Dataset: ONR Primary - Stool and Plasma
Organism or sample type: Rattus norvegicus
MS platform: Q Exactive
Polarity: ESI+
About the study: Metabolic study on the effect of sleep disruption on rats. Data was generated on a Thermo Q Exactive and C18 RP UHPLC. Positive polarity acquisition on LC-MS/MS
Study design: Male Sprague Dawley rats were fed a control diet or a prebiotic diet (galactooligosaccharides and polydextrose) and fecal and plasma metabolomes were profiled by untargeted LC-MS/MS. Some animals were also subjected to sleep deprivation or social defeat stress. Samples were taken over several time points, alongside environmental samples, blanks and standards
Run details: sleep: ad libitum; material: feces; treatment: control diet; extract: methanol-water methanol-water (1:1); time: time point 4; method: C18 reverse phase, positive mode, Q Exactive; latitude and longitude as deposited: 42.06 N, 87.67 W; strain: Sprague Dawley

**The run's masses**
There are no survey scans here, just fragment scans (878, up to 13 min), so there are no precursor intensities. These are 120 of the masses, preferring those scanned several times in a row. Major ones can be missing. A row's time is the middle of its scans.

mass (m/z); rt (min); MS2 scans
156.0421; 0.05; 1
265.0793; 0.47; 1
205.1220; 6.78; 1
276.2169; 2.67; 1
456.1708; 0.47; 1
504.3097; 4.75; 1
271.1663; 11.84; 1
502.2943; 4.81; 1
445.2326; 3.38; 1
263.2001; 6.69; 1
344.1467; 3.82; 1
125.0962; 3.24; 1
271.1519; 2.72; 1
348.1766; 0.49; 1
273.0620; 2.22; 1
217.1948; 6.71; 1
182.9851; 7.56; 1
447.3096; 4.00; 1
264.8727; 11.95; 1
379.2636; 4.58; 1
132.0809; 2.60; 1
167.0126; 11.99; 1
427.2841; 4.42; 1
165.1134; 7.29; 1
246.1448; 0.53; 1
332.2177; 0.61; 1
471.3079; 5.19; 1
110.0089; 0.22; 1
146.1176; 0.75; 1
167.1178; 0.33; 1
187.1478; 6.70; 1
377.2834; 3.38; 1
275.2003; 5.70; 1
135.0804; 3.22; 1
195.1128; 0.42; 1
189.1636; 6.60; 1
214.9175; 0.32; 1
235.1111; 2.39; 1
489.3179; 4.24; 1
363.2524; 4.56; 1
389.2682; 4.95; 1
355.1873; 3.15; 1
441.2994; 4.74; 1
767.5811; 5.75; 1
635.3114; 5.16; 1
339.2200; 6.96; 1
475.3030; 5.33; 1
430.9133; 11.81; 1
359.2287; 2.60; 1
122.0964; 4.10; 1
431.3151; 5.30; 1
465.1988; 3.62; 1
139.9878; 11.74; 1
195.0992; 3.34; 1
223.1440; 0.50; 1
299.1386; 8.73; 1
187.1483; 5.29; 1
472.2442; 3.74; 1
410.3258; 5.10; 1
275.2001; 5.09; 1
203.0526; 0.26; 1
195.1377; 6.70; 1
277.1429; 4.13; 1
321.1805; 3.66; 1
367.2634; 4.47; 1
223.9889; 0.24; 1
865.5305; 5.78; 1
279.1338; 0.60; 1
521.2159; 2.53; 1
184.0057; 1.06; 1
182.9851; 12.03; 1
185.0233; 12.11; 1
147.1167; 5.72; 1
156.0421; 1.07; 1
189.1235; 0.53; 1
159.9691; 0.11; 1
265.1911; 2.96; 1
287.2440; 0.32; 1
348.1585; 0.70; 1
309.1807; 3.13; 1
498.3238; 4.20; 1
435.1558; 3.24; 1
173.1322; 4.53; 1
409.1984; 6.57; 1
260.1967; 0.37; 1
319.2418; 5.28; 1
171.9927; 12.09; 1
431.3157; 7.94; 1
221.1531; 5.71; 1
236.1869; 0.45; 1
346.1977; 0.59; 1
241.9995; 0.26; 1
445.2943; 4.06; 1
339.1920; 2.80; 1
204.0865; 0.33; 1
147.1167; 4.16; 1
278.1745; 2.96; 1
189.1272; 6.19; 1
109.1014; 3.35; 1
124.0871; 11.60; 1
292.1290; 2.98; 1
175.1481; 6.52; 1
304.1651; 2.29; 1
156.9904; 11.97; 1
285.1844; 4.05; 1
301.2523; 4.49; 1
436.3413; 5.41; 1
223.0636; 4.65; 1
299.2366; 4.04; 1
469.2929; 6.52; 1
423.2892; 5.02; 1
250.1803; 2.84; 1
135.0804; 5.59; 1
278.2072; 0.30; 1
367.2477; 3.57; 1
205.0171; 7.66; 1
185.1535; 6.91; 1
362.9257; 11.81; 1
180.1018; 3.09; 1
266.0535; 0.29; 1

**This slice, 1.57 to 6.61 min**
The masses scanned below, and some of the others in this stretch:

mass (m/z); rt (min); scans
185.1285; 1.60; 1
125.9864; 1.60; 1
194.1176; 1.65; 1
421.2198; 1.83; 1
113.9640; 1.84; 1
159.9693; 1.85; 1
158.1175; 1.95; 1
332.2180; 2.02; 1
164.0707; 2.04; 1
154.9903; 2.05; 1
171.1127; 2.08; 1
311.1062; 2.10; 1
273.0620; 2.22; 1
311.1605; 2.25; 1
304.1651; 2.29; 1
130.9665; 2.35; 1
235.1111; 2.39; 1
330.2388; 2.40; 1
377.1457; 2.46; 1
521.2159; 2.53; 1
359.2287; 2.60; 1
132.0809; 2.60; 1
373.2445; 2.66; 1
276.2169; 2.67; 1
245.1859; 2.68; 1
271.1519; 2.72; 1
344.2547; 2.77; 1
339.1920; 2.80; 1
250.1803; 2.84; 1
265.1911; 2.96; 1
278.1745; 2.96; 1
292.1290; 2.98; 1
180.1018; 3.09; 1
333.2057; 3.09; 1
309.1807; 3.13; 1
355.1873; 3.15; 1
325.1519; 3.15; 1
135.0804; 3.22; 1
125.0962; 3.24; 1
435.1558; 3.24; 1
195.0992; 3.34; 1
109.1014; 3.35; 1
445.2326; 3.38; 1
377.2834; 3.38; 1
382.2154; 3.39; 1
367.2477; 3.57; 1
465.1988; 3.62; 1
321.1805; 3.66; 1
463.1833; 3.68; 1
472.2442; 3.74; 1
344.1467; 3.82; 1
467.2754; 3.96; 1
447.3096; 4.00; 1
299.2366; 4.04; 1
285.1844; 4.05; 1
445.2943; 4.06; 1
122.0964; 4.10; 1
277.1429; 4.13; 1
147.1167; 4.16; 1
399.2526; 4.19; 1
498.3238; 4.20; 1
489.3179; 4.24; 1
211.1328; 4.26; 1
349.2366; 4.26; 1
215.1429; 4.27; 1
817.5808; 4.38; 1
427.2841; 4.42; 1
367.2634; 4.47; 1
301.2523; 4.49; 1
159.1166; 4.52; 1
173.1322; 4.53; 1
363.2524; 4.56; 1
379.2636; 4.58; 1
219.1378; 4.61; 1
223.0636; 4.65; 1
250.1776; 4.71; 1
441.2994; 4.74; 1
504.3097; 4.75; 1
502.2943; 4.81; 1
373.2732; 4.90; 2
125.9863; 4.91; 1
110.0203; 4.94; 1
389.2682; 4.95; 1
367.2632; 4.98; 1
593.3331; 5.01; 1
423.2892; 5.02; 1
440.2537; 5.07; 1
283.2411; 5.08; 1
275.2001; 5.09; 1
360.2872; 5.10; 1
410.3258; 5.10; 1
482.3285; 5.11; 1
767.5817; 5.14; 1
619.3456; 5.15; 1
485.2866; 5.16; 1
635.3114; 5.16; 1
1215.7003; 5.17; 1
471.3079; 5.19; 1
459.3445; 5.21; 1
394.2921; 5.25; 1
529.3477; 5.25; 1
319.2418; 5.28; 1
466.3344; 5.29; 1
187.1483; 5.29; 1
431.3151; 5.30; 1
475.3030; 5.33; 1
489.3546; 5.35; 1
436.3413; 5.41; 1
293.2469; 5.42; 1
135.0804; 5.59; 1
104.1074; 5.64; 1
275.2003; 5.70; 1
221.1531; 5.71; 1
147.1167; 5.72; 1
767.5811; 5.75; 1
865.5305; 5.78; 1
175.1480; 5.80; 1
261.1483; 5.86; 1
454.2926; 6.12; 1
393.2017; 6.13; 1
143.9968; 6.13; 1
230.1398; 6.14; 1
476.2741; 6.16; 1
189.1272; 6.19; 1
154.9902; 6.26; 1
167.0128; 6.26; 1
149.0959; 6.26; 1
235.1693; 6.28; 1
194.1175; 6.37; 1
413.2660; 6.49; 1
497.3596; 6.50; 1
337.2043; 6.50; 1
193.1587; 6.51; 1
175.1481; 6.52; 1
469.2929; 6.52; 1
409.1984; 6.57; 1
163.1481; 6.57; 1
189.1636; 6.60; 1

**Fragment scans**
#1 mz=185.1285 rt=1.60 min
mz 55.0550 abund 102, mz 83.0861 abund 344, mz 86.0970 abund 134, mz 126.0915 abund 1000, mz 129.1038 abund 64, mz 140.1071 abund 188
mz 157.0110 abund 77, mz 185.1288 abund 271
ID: C9H17N2O2+; most likely C9H16N2O2 as [M+H]+. No structure assigned. Estimated probability 0.74.
Peaks:
185.1288 precursor
140.1071 C8H14NO+ loss of CH3NO
126.0915 C7H12NO+ loss of C2H5NO
86.0970 C5H12N+ loss of C4H5NO2
83.0861 C6H11+ loss of C3H6N2O2
55.0550 C4H7+ loss of C5H10N2O2

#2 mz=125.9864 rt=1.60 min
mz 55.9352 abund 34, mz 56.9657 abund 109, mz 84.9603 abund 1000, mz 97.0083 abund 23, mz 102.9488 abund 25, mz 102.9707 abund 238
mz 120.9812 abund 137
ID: Reads as calcium adduct ion (CaC3H4NO2+). Estimated probability 0.65.

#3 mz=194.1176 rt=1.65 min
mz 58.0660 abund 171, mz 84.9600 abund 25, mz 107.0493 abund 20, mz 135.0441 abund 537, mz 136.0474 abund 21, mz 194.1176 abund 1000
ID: Tentatively (4-carboxyphenyl)methyl-trimethylazanium, C[N+](C)(C)Cc1ccc(C(=O)O)cc1 (C11H16NO2, [M]+). Estimated probability 0.58.
Candidates for C11H16NO2 [M]+, with the chance of each:
(4-carboxyphenyl)methyl-trimethylazanium, C[N+](C)(C)Cc1ccc(C(=O)O)cc1 58%
(3-carboxyphenyl)methyl-trimethylazanium, C[N+](C)(C)Cc1cccc(C(=O)O)c1 6%
none of these 36%
Peaks:
194.1176 precursor
135.0441 C8H7O2+ loss of C3H9N
58.0660 C3H8N+ loss of C8H8O2

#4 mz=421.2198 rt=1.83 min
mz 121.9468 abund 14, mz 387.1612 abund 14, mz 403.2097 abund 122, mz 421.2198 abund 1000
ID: Ion formula probably C21H34NaO7+. Estimated probability 0.88.
Peaks:
421.2198 precursor
403.2097 C21H32NaO6+ loss of H2O

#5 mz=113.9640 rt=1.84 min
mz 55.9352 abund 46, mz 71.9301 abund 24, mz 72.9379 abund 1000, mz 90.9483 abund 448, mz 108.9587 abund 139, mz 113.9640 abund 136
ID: Reads as iron adduct ion (FeC2H4NO+). Estimated probability 0.97.

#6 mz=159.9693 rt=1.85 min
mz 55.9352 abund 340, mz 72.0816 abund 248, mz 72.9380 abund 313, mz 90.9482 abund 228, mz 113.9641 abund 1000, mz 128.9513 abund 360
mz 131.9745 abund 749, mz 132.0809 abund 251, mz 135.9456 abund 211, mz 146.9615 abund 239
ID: Reads as inorganic or metal-containing ion. Estimated probability 0.80.

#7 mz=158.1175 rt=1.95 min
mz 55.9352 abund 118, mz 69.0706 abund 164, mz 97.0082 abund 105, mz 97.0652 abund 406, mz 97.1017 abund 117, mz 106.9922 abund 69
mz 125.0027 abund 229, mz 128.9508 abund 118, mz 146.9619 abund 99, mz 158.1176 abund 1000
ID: The ion is C8H16NO2+.

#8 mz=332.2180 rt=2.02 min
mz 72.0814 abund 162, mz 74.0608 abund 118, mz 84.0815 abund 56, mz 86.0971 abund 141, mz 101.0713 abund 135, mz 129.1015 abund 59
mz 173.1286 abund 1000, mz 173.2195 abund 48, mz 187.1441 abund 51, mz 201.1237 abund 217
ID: C15H30N3O5+; most likely C15H29N3O5 as [M+H]+. No structure assigned. Estimated probability 0.98. Likely class: Carboxylic acids and derivatives.
Candidates for C15H29N3O5 [M+H]+, with the chance of each:
Thr-Val-Leu, CC(C)CC(NC(=O)C(NC(=O)C(N)C(C)O)C(C)C)C(=O)O 21%
Thr-Val-Ile, CCC(C)C(NC(=O)C(NC(=O)C(N)C(C)O)C(C)C)C(=O)O 9%
none of these 70%
Peaks:
201.1237 C9H17N2O3+ loss of C6H13NO2
187.1441 C9H19N2O2+ loss of C6H11NO3
173.1286 C8H17N2O2+ loss of C7H13NO3
101.0713 C4H9N2O+
86.0971 C5H12N+
84.0815 C5H10N+
74.0608 C3H8NO+
72.0814 C4H10N+

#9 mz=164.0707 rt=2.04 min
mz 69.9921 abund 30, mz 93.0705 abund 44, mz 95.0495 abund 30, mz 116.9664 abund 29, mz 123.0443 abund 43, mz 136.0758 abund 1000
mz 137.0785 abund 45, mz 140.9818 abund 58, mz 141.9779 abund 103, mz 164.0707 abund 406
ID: C9H10NO2+; most likely C9H9NO2 as [M+H]+. No structure assigned. A better scan would help confirm this. Estimated probability 0.85.
Candidates for C9H9NO2 [M+H]+, with the chance of each:
6-methyl-4H-1,2-benzoxazin-3-one, Cc1ccc2c(c1)CC(=O)NO2 10%
5-methyl-4H-1,2-benzoxazin-3-one, Cc1cccc2c1CC(=O)NO2 7%
3,4-dihydro-2H-pyrano[3,2-c]pyridine-8-carbaldehyde, O=Cc1cncc2c1OCCC2 6%
none of these 77%
Peaks:
164.0707 precursor
136.0758 C8H10NO+ loss of CO
123.0443 C7H7O2+ loss of C2H3N
93.0705 C7H9+ loss of C2HNO2

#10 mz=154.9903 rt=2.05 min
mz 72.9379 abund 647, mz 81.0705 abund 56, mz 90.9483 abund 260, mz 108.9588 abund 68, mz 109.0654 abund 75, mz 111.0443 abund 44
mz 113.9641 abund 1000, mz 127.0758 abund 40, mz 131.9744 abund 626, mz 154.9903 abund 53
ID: Reads as inorganic or metal-containing ion. Estimated probability 0.80.

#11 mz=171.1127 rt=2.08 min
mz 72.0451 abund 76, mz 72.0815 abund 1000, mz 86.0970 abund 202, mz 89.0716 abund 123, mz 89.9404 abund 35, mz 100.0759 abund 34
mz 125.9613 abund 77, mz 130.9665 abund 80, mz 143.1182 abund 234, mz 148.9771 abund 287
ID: C8H15N2O2+; most likely C8H14N2O2 as [M+H]+. No structure assigned. Estimated probability 0.72.
Candidates for C8H14N2O2 [M+H]+, with the chance of each:
2-methyl-5-propan-2-yl-2,5-dihydropyrazine-3,6-diol, CC1N=C(O)C(C(C)C)N=C1O 10%
3-(2-methylpropyl)piperazine-2,5-dione, CC(C)CC1NC(=O)CNC1=O 4%
none of these 86%
Peaks:
143.1182 C7H15N2O+ loss of CO
89.0716 C3H9N2O+ loss of C5H6O
86.0970 C5H12N+ loss of C3H3NO2
72.0815 C4H10N+ loss of C4H5NO2
72.0451 C3H6NO+ loss of C5H9NO

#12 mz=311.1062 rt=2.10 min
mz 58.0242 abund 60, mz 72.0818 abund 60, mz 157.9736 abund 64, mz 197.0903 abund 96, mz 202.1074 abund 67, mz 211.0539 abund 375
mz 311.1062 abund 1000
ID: Candidate ion formulas, none certain: C14H19N2O4S+ 0.13. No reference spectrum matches.

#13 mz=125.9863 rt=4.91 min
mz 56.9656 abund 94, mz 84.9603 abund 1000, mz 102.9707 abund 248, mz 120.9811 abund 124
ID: Reads as calcium adduct ion (CaC3H4NO2+). Estimated probability 0.65.

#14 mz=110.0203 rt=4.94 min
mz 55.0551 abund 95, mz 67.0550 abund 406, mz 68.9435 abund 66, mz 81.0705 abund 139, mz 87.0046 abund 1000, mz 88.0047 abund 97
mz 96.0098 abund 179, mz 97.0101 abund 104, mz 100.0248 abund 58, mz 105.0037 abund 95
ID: Reads as inorganic or metal-containing ion. A better scan would help confirm this. Estimated probability 0.90.

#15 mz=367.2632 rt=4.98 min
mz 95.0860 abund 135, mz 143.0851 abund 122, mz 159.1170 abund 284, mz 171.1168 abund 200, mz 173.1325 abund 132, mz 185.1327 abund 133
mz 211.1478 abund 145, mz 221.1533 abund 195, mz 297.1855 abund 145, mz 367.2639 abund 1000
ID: Ion formula probably C25H35O2+. Estimated probability 0.80.
Candidates, with the chance of each:
Ophiobolin K, CC(C)=CC=CC(C)C1CCC2(C)CC3C(C(=O)CC3(C)O)C(C=O)=CCC12 as [M+H-H2O]+ 10%
6-epiophiobolin I, CC(C)=CC1CC(C)C2(CCC3(C)CC4C(C)=CC(=O)C4C(CO)=CCC32)O1 as [M+H-H2O]+ 4%
C=C1CCCC2C1(C)CCC(C)C2(C)C=CC1=CCC(c2ccoc2)OC1 as [M+H]+ 4%
none of these 82%
Peaks:
367.2639 precursor
297.1855 C20H25O2+ loss of C5H10
221.1533 C14H21O2+ loss of C11H14
211.1478 C16H19+ loss of C9H16O2
185.1327 C14H17+ loss of C11H18O2
173.1325 C13H17+ loss of C12H18O2
171.1168 C13H15+ loss of C12H20O2
159.1170 C12H15+
143.0851 C11H11+
95.0860 C7H11+

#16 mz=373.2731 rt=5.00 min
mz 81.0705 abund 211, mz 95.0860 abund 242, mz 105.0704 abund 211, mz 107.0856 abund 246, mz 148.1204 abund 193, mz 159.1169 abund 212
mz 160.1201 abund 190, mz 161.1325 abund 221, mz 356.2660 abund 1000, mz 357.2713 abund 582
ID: Ion formula probably C24H37O3+. Estimated probability 0.53.
Peaks:
161.1325 C12H17+
159.1169 C12H15+
107.0856 C8H11+
105.0704 C8H9+
95.0860 C7H11+
81.0705 C6H9+

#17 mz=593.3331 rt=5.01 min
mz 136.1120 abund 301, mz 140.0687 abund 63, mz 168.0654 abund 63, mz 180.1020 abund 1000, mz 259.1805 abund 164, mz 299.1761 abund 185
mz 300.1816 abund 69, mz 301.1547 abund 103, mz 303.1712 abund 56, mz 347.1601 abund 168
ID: Tentatively Urobilinogen, CCC1=C(C)C(Cc2[nH]c(Cc3[nH]c(CC4NC(=O)C(C)=C4CC)c(C)c3CCC(=O)O)c(CCC(=O)O)c2C)NC1=O (C33H44N4O6, [M+H]+). Estimated probability 0.61. Likely class: Tetrapyrroles and derivatives.
Candidates for C33H44N4O6 [M+H]+, with the chance of each:
Urobilinogen, CCC1=C(C)C(Cc2[nH]c(Cc3[nH]c(CC4NC(=O)C(C)=C4CC)c(C)c3CCC(=O)O)c(CCC(=O)O)c2C)NC1=O 61%
CCC1=C(C)C(Cc2[nH]c(Cc3[nH]c(CC4NC(=O)C(CC)=C4C)c(C)c3CCC(=O)O)c(CCC(=O)O)c2C)NC1=O 8%
none of these 31%
Peaks:
347.1601 C18H23N2O5+
303.1712 C17H23N2O3+
301.1547 C17H21N2O3+
299.1761 C18H23N2O2+
259.1805 C16H23N2O+
180.1020 C10H14NO2+
168.0654 C8H10NO3+
136.1120 C9H14N+

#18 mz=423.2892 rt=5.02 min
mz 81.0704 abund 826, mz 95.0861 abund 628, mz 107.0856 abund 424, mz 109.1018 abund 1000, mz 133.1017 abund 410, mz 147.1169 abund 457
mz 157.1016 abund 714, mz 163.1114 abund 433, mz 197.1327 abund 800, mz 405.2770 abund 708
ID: Ion formula probably C28H39O3+. Estimated probability 0.74.
Peaks:
197.1327 C15H17+
163.1114 C11H15O+
157.1016 C12H13+
147.1169 C11H15+
133.1017 C10H13+
109.1018 C8H13+
107.0856 C8H11+
95.0861 C7H11+
81.0704 C6H9+

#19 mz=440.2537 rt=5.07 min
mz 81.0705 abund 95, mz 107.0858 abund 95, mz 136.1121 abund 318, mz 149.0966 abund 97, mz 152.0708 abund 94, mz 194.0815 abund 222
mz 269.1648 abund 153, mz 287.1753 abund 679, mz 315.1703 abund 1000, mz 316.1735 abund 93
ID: Ion formula probably C25H34N3O4+. This ion alone may not settle the call. Estimated probability 0.55.
Peaks:
315.1703 C18H23N2O3+ loss of C7H11NO
287.1753 C17H23N2O2+ loss of C8H11NO2
269.1648 C17H21N2O+ loss of C8H13NO3
194.0815 C10H12NO3+
152.0708 C8H10NO2+
149.0966 C10H13O+
136.1121 C9H14N+
107.0858 C8H11+
81.0705 C6H9+

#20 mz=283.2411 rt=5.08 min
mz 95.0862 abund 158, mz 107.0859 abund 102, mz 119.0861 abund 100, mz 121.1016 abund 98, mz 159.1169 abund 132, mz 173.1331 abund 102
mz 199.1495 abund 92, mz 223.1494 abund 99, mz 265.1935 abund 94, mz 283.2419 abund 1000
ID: The ion is C21H31+. A better scan would help confirm this. Estimated probability 0.93.
Candidates for C21H34O2 [M+H-2H2O]+, with the chance of each:
C=CC1CCC2C3C(O)CC4CC(O)CCC4(C)C3CCC12C 14%
C=CC1CCC2C3CCC4CC(O)CCC4(C)C3CC(O)C12C 6%
pregnenediol, CC(O)C1CCC2C3CC=C4CC(O)CCC4(C)C3CCC12C 4%
none of these 76%
Peaks:
283.2419 precursor
173.1331 C13H17+ loss of C8H14
159.1169 C12H15+ loss of C9H16
121.1016 C9H13+ loss of C12H18
119.0861 C9H11+ loss of C12H20
107.0859 C8H11+ loss of C13H20
95.0862 C7H11+ loss of C14H20

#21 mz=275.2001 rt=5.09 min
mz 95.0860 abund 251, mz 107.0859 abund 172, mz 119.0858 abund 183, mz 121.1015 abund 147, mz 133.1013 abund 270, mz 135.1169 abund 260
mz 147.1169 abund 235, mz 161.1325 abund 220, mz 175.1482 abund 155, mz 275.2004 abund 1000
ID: Low-mass fragments fit 161.1325 C12H17+, 147.1169 C11H15+, 135.1169 C10H15+, 133.1013 C10H13+, 121.1015 C9H13+, 119.0858 C9H11+, 107.0859 C8H11+, 95.0860 C7H11+. No formula scored well. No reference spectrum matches.

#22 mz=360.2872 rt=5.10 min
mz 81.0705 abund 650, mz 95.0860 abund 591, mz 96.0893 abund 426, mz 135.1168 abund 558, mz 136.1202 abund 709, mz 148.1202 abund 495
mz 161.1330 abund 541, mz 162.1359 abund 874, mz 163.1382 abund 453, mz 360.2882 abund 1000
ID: Low-mass fragments fit 135.1168 C10H15+, 95.0860 C7H11+, 81.0705 C6H9+. No formula scored well. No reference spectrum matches.

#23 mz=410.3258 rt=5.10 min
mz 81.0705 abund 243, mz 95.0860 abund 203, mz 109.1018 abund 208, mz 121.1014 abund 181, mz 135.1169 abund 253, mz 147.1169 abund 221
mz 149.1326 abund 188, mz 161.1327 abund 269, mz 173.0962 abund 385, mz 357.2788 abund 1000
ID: [M+NH4]+ of C24H40O4; probably Deoxycholic acid, CC(CCC(=O)O)C1CCC2C3CCC4CC(O)CCC4(C)C3CC(O)C12C or a near isomer. Estimated probability 0.81. Likely class: Steroids and steroid derivatives.
Candidates for C24H40O4 [M+NH4]+, with the chance of each:
Deoxycholic acid, CC(CCC(=O)O)C1CCC2C3CCC4CC(O)CCC4(C)C3CC(O)C12C 25%
Hyodeoxycholic acid, CC(CCC(=O)O)C1CCC2C3CC(O)C4CC(O)CCC4(C)C3CCC12C 8%
ChenoDeoxyCholic acid, CC(CCC(=O)O)C1CCC2C3C(O)CC4CC(O)CCC4(C)C3CCC12C 8%
CC(CCC(=O)O)C1CCC2C3CCC4CC(O)CCC4(C)C3C(O)CC12C 4%
11beta,12beta-Dihydroxy-5beta-cholan-24-oic Acid, CC(CCC(=O)O)C1CCC2C3CCC4CCCCC4(C)C3C(O)C(O)C12C 4%
none of these 51%
Peaks:
357.2788 C24H37O2+ loss of 2 H2O + NH3
173.0962 C12H13O+
161.1327 C12H17+
149.1326 C11H17+
147.1169 C11H15+
135.1169 C10H15+
121.1014 C9H13+
109.1018 C8H13+
95.0860 C7H11+
81.0705 C6H9+

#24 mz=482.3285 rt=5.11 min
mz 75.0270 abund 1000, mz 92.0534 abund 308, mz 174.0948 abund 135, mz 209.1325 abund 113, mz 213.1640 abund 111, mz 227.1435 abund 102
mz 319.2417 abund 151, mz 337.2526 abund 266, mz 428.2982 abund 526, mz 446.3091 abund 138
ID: [M+H]+ of C27H47NO4S; a weak lead is CSCCNC(=O)CCC(C)C1CCC2C3C(O)CC4CC(O)CCC4(C)C3CC(O)C12C or something close to it. Estimated probability 0.52. Likely class: Steroids and steroid derivatives.
Candidates for C27H47NO4S [M+H]+, with the chance of each:
CSCCNC(=O)CCC(C)C1CCC2C3C(O)CC4CC(O)CCC4(C)C3CC(O)C12C 27%
CSCCNC(=O)CCC(C)C1CCC2C3C(O)C(O)C4CC(O)CCC4(C)C3CCC12C 14%
CSCCNC(=O)CCC(C)C1C(O)CC2C3C(O)CC4CC(O)CCC4(C)C3CCC21C (in silico) 3%
none of these 56%
Peaks:
446.3091 C27H44NO2S+ loss of 2 H2O
428.2982 C27H42NOS+ loss of 3 H2O
337.2526 C24H33O+
319.2417 C24H31+
227.1435 C16H19O+
213.1640 C16H21+
209.1325 C16H17+
174.0948 C8H16NOS+
92.0534 C3H10NS+
75.0270 C3H7S+

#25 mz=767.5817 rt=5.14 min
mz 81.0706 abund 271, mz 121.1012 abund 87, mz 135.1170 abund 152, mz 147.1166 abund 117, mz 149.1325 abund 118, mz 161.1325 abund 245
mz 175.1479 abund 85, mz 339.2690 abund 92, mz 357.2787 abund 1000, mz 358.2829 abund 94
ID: [M+H]+ of C48H78O7; a weak lead is CC(CCC(=O)OC1CCC2(C)C(CCC3C2CC(O)C2(C)C(C(C)CCC(=O)O)CCC32)C1)C1CCC2C3CCC4CC(O)CCC4(C)C3CC(O)C12C or something close to it. Estimated probability 0.51. Likely class: Steroids and steroid derivatives.
Peaks:
357.2787 C24H37O2+
339.2690 C24H35O+
175.1479 C13H19+
161.1325 C12H17+
149.1325 C11H17+
147.1166 C11H15+
135.1170 C10H15+
121.1012 C9H13+
81.0706 C6H9+

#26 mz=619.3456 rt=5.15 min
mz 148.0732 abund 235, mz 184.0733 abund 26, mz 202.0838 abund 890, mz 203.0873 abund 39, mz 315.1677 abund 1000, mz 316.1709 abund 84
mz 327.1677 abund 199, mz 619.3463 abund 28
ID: [M+Na]+ of C33H48N4O6, probably Stercobilinogen, CCC1C(=O)NC(Cc2[nH]c(Cc3[nH]c(CC4NC(=O)C(C)C4CC)c(C)c3CCC(=O)O)c(CCC(=O)O)c2C)C1C. Estimated probability 0.77.
Candidates for C33H48N4O6 [M+Na]+, with the chance of each:
Stercobilinogen, CCC1C(=O)NC(Cc2[nH]c(Cc3[nH]c(CC4NC(=O)C(C)C4CC)c(C)c3CCC(=O)O)c(CCC(=O)O)c2C)C1C 77%
none of these 23%
Peaks:
619.3463 precursor
202.0838 C10H13NNaO2+
148.0732 C7H11NNaO+

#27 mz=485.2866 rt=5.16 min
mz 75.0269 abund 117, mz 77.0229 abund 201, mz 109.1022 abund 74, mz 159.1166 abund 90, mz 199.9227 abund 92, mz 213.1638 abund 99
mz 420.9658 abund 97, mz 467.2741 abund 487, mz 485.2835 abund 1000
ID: The ion is C27H42NaO6+. A better scan would help confirm this.

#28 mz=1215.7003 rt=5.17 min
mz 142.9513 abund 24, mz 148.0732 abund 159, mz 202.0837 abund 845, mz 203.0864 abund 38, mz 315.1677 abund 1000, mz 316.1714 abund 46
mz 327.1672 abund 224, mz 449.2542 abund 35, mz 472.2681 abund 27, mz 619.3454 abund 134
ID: Elutes with scan 26, and together they fit one molecule, C33H48N4O6, as [M+Na]+ there and [2M+Na]+ here. The ion is then C66H96N8NaO12+.
Peaks:
148.0732 C7H11NNaO+

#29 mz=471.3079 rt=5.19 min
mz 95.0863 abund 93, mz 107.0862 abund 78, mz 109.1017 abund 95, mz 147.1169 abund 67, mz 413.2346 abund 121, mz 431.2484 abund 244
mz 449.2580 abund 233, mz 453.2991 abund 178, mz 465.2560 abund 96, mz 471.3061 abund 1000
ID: Losses from the precursor: H2O to 453.2991. Low-mass fragments fit 147.1169 C11H15+, 109.1017 C8H13+, 107.0862 C8H11+. No formula scored well. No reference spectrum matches.

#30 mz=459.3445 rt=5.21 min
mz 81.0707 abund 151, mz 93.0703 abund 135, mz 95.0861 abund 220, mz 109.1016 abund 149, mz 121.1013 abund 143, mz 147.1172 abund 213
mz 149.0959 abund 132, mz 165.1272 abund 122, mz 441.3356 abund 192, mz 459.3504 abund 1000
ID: Ion formula probably C29H47O4+. Estimated probability 0.52.
Peaks:
459.3504 precursor
165.1272 C11H17O+
149.0959 C10H13O+
147.1172 C11H15+
121.1013 C9H13+
109.1016 C8H13+
95.0861 C7H11+
93.0703 C7H9+
81.0707 C6H9+

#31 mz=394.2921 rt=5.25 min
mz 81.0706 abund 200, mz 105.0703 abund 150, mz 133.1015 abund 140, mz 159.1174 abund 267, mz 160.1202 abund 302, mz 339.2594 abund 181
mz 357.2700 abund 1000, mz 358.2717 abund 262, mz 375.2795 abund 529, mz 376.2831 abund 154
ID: Low-mass fragments fit 159.1174 C12H15+, 133.1015 C10H13+, 105.0703 C8H9+. No formula scored well. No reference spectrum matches.

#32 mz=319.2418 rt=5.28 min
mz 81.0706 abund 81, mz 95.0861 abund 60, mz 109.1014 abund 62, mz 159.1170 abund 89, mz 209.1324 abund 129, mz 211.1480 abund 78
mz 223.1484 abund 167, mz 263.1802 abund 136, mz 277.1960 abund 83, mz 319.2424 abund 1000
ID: Ion formula probably C24H31+. Estimated probability 0.77.
Peaks:
319.2424 precursor
277.1960 C21H25+ loss of C3H6
263.1802 C20H23+ loss of C4H8
223.1484 C17H19+ loss of C7H12
211.1480 C16H19+ loss of C8H12
209.1324 C16H17+ loss of C8H14
159.1170 C12H15+ loss of C12H16
109.1014 C8H13+
95.0861 C7H11+
81.0706 C6H9+

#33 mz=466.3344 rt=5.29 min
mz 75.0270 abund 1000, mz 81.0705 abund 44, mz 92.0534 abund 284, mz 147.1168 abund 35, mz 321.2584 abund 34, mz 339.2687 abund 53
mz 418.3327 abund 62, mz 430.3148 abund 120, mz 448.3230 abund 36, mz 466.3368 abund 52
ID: [M+H]+ of C27H47NO3S; a weak lead is CSCCNC(=O)CCC(C)C1CCC2C3CCC4CC(O)CCC4(C)C3CC(O)C12C or something close to it. Estimated probability 0.52. Likely class: Steroids and steroid derivatives.
Candidates for C27H47NO3S [M+H]+, with the chance of each:
CSCCNC(=O)CCC(C)C1CCC2C3CCC4CC(O)CCC4(C)C3CC(O)C12C 31%
CSCCNC(=O)CCC(C)C1CCC2C3C(O)CC4CC(O)CCC4(C)C3CCC12C 19%
none of these 50%
Peaks:
466.3368 precursor
430.3148 C27H44NOS+ loss of 2 H2O
418.3327 C26H44NO3+ loss of CH4S
339.2687 C24H35O+
92.0534 C3H10NS+
81.0705 C6H9+
75.0270 C3H7S+

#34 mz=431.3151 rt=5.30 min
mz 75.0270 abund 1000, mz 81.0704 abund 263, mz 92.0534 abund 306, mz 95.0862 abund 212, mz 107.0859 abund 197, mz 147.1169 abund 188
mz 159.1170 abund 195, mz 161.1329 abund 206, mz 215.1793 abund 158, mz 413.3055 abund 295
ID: Ion formula probably C27H43O4+. Estimated probability 0.78.
Candidates for C27H46O6 [M+H-2H2O]+, with the chance of each:
CC(CCC(=O)OCC(O)CO)C1CCC2C3C(O)CC4CC(O)CCC4(C)C3CCC12C (in silico) 6%
CC(CCC(=O)OCC(O)CO)C1CCC2C3CC(O)C4CC(O)CCC4(C)C3CCC12C (in silico) 4%
none of these 90%
Peaks:
413.3055 C27H41O3+ loss of H2O
215.1793 C16H23+
161.1329 C12H17+
159.1170 C12H15+
147.1169 C11H15+
107.0859 C8H11+
95.0862 C7H11+
81.0704 C6H9+

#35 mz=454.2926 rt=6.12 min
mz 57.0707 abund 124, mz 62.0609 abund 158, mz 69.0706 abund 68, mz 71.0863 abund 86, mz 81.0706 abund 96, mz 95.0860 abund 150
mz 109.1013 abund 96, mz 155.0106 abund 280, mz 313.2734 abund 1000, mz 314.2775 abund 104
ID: Level 3: LPE 16:0 | C21H44NO7P | [M+H]+.
Peaks:
313.2734 C19H37O3+ loss of C2H8NO4P
155.0106 C3H8O5P+
109.1013 C8H13+
95.0860 C7H11+
81.0706 C6H9+
71.0863 C5H11+
69.0706 C5H9+
62.0609 C2H8NO+
57.0707 C4H9+

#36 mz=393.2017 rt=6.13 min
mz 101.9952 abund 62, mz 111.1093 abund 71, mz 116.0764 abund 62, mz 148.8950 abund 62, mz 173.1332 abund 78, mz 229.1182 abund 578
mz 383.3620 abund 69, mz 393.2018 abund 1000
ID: Ion formula probably C20H29N2O6+. Estimated probability 0.61.
Peaks:
393.2018 precursor
229.1182 C10H17N2O4+ loss of C10H12O2
173.1332 C13H17+

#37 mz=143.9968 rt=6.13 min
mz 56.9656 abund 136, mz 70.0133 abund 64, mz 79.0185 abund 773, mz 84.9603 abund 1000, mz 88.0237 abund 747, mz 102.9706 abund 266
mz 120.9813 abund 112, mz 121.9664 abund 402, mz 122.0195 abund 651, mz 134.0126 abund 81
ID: Low-mass fragments fit 79.0185 C5H3O+. No formula scored well. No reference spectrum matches.

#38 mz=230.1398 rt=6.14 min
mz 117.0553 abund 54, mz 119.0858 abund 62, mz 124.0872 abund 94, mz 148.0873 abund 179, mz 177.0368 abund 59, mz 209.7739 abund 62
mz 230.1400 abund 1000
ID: Ion formula probably C12H16N5+. Estimated probability 0.71.
Peaks:
230.1400 precursor
148.0873 C8H10N3+ loss of C4H6N2
124.0872 C6H10N3+ loss of C6H6N2
119.0858 C9H11+ loss of C3H5N5

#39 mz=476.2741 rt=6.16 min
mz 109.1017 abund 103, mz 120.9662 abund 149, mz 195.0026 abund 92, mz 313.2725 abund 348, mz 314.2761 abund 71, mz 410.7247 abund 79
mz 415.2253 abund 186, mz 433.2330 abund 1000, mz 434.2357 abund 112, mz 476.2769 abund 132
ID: Appears at about the same time as scan 35, and the two masses fit one molecule, C21H44NO7P, as [M+H]+ there and [M+Na]+ here. Probably LPE 16:0, C21H44NO7P, as [M+Na]+. This ion alone may not settle the call. Estimated probability 0.76.
Peaks:
476.2769 precursor
433.2330 C19H39NaO7P+ loss of C2H5N
195.0026 C3H9NaO6P+
109.1017 C8H13+

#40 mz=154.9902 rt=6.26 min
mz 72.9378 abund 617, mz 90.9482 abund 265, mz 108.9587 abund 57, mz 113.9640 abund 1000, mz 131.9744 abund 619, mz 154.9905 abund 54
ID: Reads as inorganic or metal-containing ion. Estimated probability 0.80.

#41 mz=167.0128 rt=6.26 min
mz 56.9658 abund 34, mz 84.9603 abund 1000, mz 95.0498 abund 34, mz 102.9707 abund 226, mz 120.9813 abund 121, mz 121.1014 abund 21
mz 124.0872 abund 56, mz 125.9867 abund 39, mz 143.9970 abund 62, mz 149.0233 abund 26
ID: Reads as inorganic or metal-containing ion. Estimated probability 0.80.

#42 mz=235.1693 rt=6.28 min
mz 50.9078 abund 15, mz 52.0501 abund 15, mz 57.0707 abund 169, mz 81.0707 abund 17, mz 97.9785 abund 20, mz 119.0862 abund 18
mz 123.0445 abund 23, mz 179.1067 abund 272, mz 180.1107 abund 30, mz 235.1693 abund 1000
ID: [M+H]+ of C15H22O2, probably 3,5-Ditert-butyl-4-hydroxybenzaldehyde, CC(C)(C)c1cc(C=O)cc(C(C)(C)C)c1O. Estimated probability 0.87.
Candidates for C15H22O2 [M+H]+, with the chance of each:
3,5-Ditert-butyl-4-hydroxybenzaldehyde, CC(C)(C)c1cc(C=O)cc(C(C)(C)C)c1O 87%
3,5-Di-tert-butylsalicylaldehyde, CC(C)(C)c1cc(C=O)c(O)c(C(C)(C)C)c1 6%
none of these 7%
Peaks:
235.1693 precursor
179.1067 C11H15O2+ loss of C4H8
123.0445 C7H7O2+ loss of C8H16
119.0862 C9H11+ loss of C6H12O2
81.0707 C6H9+ loss of C9H14O2
57.0707 C4H9+ loss of C11H14O2

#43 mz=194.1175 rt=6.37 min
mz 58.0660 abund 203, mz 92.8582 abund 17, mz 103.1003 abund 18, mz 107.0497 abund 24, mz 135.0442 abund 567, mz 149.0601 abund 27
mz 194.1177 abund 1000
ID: Tentatively (4-carboxyphenyl)methyl-trimethylazanium, C[N+](C)(C)Cc1ccc(C(=O)O)cc1 (C11H16NO2, [M]+). Estimated probability 0.58.
Candidates for C11H16NO2 [M]+, with the chance of each:
(4-carboxyphenyl)methyl-trimethylazanium, C[N+](C)(C)Cc1ccc(C(=O)O)cc1 58%
(3-carboxyphenyl)methyl-trimethylazanium, C[N+](C)(C)Cc1cccc(C(=O)O)c1 6%
none of these 36%
Peaks:
194.1177 precursor
149.0601 C9H9O2+ loss of C2H7N
135.0442 C8H7O2+ loss of C3H9N
107.0497 C7H7O+ loss of C4H9NO
58.0660 C3H8N+ loss of C8H8O2

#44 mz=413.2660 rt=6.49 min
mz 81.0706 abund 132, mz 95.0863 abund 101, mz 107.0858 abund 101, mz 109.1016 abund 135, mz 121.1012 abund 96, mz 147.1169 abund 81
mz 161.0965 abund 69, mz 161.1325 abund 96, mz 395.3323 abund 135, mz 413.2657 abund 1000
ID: Ion formula probably C24H38NaO4+. Estimated probability 0.69.
Peaks:
413.2657 precursor
161.1325 C12H17+
161.0965 C11H13O+
147.1169 C11H15+
121.1012 C9H13+
109.1016 C8H13+
107.0858 C8H11+
95.0863 C7H11+
81.0706 C6H9+

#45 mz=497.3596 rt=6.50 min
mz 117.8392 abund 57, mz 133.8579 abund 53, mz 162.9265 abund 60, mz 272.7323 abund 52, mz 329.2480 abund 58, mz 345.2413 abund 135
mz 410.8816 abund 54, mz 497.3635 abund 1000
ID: Ion formula probably C30H50NaO4+. A better scan would help confirm this.

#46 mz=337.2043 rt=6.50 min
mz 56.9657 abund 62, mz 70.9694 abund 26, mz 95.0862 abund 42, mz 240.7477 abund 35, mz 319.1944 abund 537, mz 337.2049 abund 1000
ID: Losses from the precursor: H2O to 319.1944. Low-mass fragments fit 95.0862 C7H11+. Candidate ion formulas, none certain: C16H33O5S+ 0.10; C19H30ClN2O+ 0.08. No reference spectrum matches.

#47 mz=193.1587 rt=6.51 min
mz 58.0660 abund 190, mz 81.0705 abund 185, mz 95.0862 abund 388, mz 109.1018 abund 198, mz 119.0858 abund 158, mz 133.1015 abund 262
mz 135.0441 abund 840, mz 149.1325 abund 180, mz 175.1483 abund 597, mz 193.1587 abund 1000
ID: C13H21O+; most likely C13H20O as [M+H]+. No structure assigned. Estimated probability 0.81.
Peaks:
193.1587 precursor
175.1483 C13H19+ loss of H2O
149.1325 C11H17+ loss of C2H4O
133.1015 C10H13+ loss of C3H8O
119.0858 C9H11+ loss of C4H10O
109.1018 C8H13+ loss of C5H8O
95.0862 C7H11+ loss of C6H10O
81.0705 C6H9+ loss of C7H12O

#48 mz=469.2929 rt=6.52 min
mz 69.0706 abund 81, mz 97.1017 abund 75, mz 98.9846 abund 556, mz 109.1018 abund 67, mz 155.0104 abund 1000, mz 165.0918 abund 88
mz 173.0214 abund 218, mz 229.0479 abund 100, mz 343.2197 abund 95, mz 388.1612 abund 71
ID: Tentatively the lipid LPG O-16:1 (C22H45O8P, [M+H]+). Estimated probability 0.67.
Peaks:
229.0479 C6H14O7P+
173.0214 C3H10O6P+
165.0918 C10H13O2+
155.0104 C3H8O5P+
109.1018 C8H13+
98.9846 H4O4P+
97.1017 C7H13+
69.0706 C5H9+

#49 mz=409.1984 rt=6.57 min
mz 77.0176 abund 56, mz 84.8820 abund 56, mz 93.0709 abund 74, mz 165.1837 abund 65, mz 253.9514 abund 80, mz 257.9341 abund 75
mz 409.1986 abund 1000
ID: Ion formula probably C23H30NaO5+. A better scan would help confirm this.

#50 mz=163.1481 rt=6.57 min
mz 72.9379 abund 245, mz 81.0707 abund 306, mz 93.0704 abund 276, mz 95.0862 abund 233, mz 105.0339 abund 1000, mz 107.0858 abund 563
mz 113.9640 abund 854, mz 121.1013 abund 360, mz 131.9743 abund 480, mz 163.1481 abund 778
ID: Ion formula probably C12H19+.

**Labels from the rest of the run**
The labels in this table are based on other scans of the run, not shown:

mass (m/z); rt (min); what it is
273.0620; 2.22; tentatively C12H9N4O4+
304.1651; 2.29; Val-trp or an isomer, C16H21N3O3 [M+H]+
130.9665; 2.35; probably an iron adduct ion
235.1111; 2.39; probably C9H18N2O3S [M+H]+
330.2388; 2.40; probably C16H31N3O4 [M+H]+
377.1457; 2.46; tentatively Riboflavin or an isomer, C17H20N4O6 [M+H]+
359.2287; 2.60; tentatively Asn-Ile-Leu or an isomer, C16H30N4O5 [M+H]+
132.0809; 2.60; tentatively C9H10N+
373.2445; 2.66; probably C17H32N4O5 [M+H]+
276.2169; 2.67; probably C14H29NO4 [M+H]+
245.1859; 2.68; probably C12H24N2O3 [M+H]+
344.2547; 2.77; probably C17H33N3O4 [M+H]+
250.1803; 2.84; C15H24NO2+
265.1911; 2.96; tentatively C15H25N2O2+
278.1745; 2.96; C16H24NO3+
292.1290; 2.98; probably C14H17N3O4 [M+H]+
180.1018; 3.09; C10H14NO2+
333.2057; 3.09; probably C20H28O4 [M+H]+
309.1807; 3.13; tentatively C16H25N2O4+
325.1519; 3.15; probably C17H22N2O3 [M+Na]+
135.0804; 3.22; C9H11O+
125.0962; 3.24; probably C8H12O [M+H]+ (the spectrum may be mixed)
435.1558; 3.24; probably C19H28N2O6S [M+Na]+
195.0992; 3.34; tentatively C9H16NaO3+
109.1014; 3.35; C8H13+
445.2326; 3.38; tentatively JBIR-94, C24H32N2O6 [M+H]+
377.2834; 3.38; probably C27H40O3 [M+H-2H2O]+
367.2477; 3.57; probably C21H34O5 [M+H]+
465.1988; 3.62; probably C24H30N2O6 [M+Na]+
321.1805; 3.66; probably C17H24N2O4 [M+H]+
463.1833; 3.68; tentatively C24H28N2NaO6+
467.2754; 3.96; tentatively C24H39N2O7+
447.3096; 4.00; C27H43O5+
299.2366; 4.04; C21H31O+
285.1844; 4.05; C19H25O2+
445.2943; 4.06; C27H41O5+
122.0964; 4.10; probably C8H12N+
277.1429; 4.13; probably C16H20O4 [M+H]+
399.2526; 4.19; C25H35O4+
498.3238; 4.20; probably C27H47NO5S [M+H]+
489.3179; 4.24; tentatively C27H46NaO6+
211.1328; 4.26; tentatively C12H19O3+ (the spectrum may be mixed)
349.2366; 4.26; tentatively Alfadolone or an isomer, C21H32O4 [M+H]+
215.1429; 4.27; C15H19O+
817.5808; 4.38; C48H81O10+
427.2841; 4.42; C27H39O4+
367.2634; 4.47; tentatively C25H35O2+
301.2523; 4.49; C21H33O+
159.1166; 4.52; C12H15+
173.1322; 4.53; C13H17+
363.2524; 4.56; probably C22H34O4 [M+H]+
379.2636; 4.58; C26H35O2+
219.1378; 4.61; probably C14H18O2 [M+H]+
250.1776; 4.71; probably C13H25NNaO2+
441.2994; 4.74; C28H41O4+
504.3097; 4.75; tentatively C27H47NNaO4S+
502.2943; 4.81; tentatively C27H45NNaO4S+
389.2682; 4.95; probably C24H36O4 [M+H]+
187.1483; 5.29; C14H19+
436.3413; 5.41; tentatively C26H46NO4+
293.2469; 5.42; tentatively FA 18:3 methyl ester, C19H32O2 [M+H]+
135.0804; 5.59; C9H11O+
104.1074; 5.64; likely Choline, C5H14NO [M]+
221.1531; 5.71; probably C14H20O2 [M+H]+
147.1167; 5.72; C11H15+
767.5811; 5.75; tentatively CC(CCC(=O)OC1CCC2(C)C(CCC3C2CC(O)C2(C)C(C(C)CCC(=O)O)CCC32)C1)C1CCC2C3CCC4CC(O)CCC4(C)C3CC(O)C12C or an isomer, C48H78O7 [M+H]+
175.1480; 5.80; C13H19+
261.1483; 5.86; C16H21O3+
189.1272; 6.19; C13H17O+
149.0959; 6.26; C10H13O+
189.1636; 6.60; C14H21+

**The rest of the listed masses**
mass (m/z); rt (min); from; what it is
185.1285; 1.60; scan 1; probably C9H16N2O2 [M+H]+
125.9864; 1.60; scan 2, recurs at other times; probably a calcium adduct ion (perhaps background, or a peak's tail)
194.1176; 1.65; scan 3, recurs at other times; tentatively (4-carboxyphenyl)methyl-trimethylazanium, C11H16NO2 [M]+, usually a lab contaminant (perhaps background, or a peak's tail)
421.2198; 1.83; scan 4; tentatively C21H34NaO7+
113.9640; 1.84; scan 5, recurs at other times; probably an iron adduct ion (perhaps background, or a peak's tail)
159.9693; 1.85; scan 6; probably an inorganic or metal-containing ion
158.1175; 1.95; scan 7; probably C8H16NO2+
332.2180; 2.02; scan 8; probably C15H29N3O5 [M+H]+
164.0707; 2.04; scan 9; probably C9H9NO2 [M+H]+
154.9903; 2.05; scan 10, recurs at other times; probably an inorganic or metal-containing ion (perhaps background, or a peak's tail)
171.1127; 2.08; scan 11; probably C8H14N2O2 [M+H]+
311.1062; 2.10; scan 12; unknown
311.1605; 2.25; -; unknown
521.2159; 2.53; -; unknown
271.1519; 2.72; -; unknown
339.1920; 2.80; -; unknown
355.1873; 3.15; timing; probably [M+Na]+ of the molecule that gives 333.2057 (C20H28O4)
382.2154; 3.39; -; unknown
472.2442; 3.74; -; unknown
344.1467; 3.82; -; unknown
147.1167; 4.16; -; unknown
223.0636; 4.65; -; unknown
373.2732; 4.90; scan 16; tentatively C24H37O3+
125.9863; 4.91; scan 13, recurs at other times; probably a calcium adduct ion (perhaps background, or a peak's tail)
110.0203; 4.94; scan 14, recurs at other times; probably an inorganic or metal-containing ion (perhaps background, or a peak's tail)
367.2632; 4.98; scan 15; tentatively C25H35O2+
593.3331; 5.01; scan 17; tentatively Urobilinogen, C33H44N4O6 [M+H]+
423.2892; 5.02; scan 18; tentatively C28H39O3+
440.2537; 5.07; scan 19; tentatively C25H34N3O4+
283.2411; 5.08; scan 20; probably C21H31+
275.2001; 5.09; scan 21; unknown
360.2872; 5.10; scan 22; unknown
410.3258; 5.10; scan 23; likely Deoxycholic acid or an isomer, C24H40O4 [M+NH4]+
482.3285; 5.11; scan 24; tentatively CSCCNC(=O)CCC(C)C1CCC2C3C(O)CC4CC(O)CCC4(C)C3CC(O)C12C or an isomer, C27H47NO4S [M+H]+
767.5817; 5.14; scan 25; tentatively CC(CCC(=O)OC1CCC2(C)C(CCC3C2CC(O)C2(C)C(C(C)CCC(=O)O)CCC32)C1)C1CCC2C3CCC4CC(O)CCC4(C)C3CC(O)C12C or an isomer, C48H78O7 [M+H]+
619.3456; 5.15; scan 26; likely Stercobilinogen, C33H48N4O6 [M+Na]+
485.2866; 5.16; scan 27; probably C27H42NaO6+
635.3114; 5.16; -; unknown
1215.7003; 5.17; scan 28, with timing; probably [2M+Na]+ of the molecule that gives 619.3456 (likely Stercobilinogen)
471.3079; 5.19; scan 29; unknown
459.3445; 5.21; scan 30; tentatively C29H47O4+
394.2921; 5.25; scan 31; unknown
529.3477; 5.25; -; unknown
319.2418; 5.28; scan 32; tentatively C24H31+
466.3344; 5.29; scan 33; tentatively CSCCNC(=O)CCC(C)C1CCC2C3CCC4CC(O)CCC4(C)C3CC(O)C12C or an isomer, C27H47NO3S [M+H]+
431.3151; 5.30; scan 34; tentatively C27H43O4+
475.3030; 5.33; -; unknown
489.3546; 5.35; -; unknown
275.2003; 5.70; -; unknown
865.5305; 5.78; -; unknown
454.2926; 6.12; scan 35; LPE 16:0, C21H44NO7P [M+H]+
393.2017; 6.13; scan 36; tentatively C20H29N2O6+
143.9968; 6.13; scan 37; unknown
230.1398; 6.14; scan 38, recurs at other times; tentatively C12H16N5+ (perhaps background, or a peak's tail)
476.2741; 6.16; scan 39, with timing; probably [M+Na]+ of the molecule that gives 454.2926 (LPE 16:0)
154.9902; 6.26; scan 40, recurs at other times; probably an inorganic or metal-containing ion (perhaps background, or a peak's tail)
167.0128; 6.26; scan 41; probably an inorganic or metal-containing ion
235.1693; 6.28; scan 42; likely 3,5-Ditert-butyl-4-hydroxybenzaldehyde, C15H22O2 [M+H]+, usually a lab contaminant
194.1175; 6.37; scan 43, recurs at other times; tentatively (4-carboxyphenyl)methyl-trimethylazanium, C11H16NO2 [M]+, usually a lab contaminant (perhaps background, or a peak's tail)
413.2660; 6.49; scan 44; tentatively C24H38NaO4+
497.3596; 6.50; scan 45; tentatively C30H50NaO4+
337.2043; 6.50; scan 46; unknown
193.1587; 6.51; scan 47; probably C13H20O [M+H]+
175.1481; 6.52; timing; probably [M+H-H2O]+ of the molecule that gives 193.1587 (C13H20O)
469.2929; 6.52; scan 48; tentatively LPG O-16:1, C22H45O8P [M+H]+
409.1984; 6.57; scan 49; tentatively C23H30NaO5+
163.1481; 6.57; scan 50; tentatively C12H19+

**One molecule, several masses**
- At 3.09 min, 2 masses probably come from one molecule, C20H28O4: 333.2057 [M+H]+ and 355.1873 [M+Na]+.
- At 5.15 min, 2 masses probably come from one molecule, likely Stercobilinogen (C33H48N4O6): 619.3456 [M+Na]+ and 1215.7003 [2M+Na]+.
- At 6.12 min, 2 masses probably come from one molecule, LPE 16:0 (C21H44NO7P): 454.2926 [M+H]+ and 476.2741 [M+Na]+.
- At 6.51 min, 2 masses probably come from one molecule, C13H20O: 193.1587 [M+H]+ and 175.1481 [M+H-H2O]+.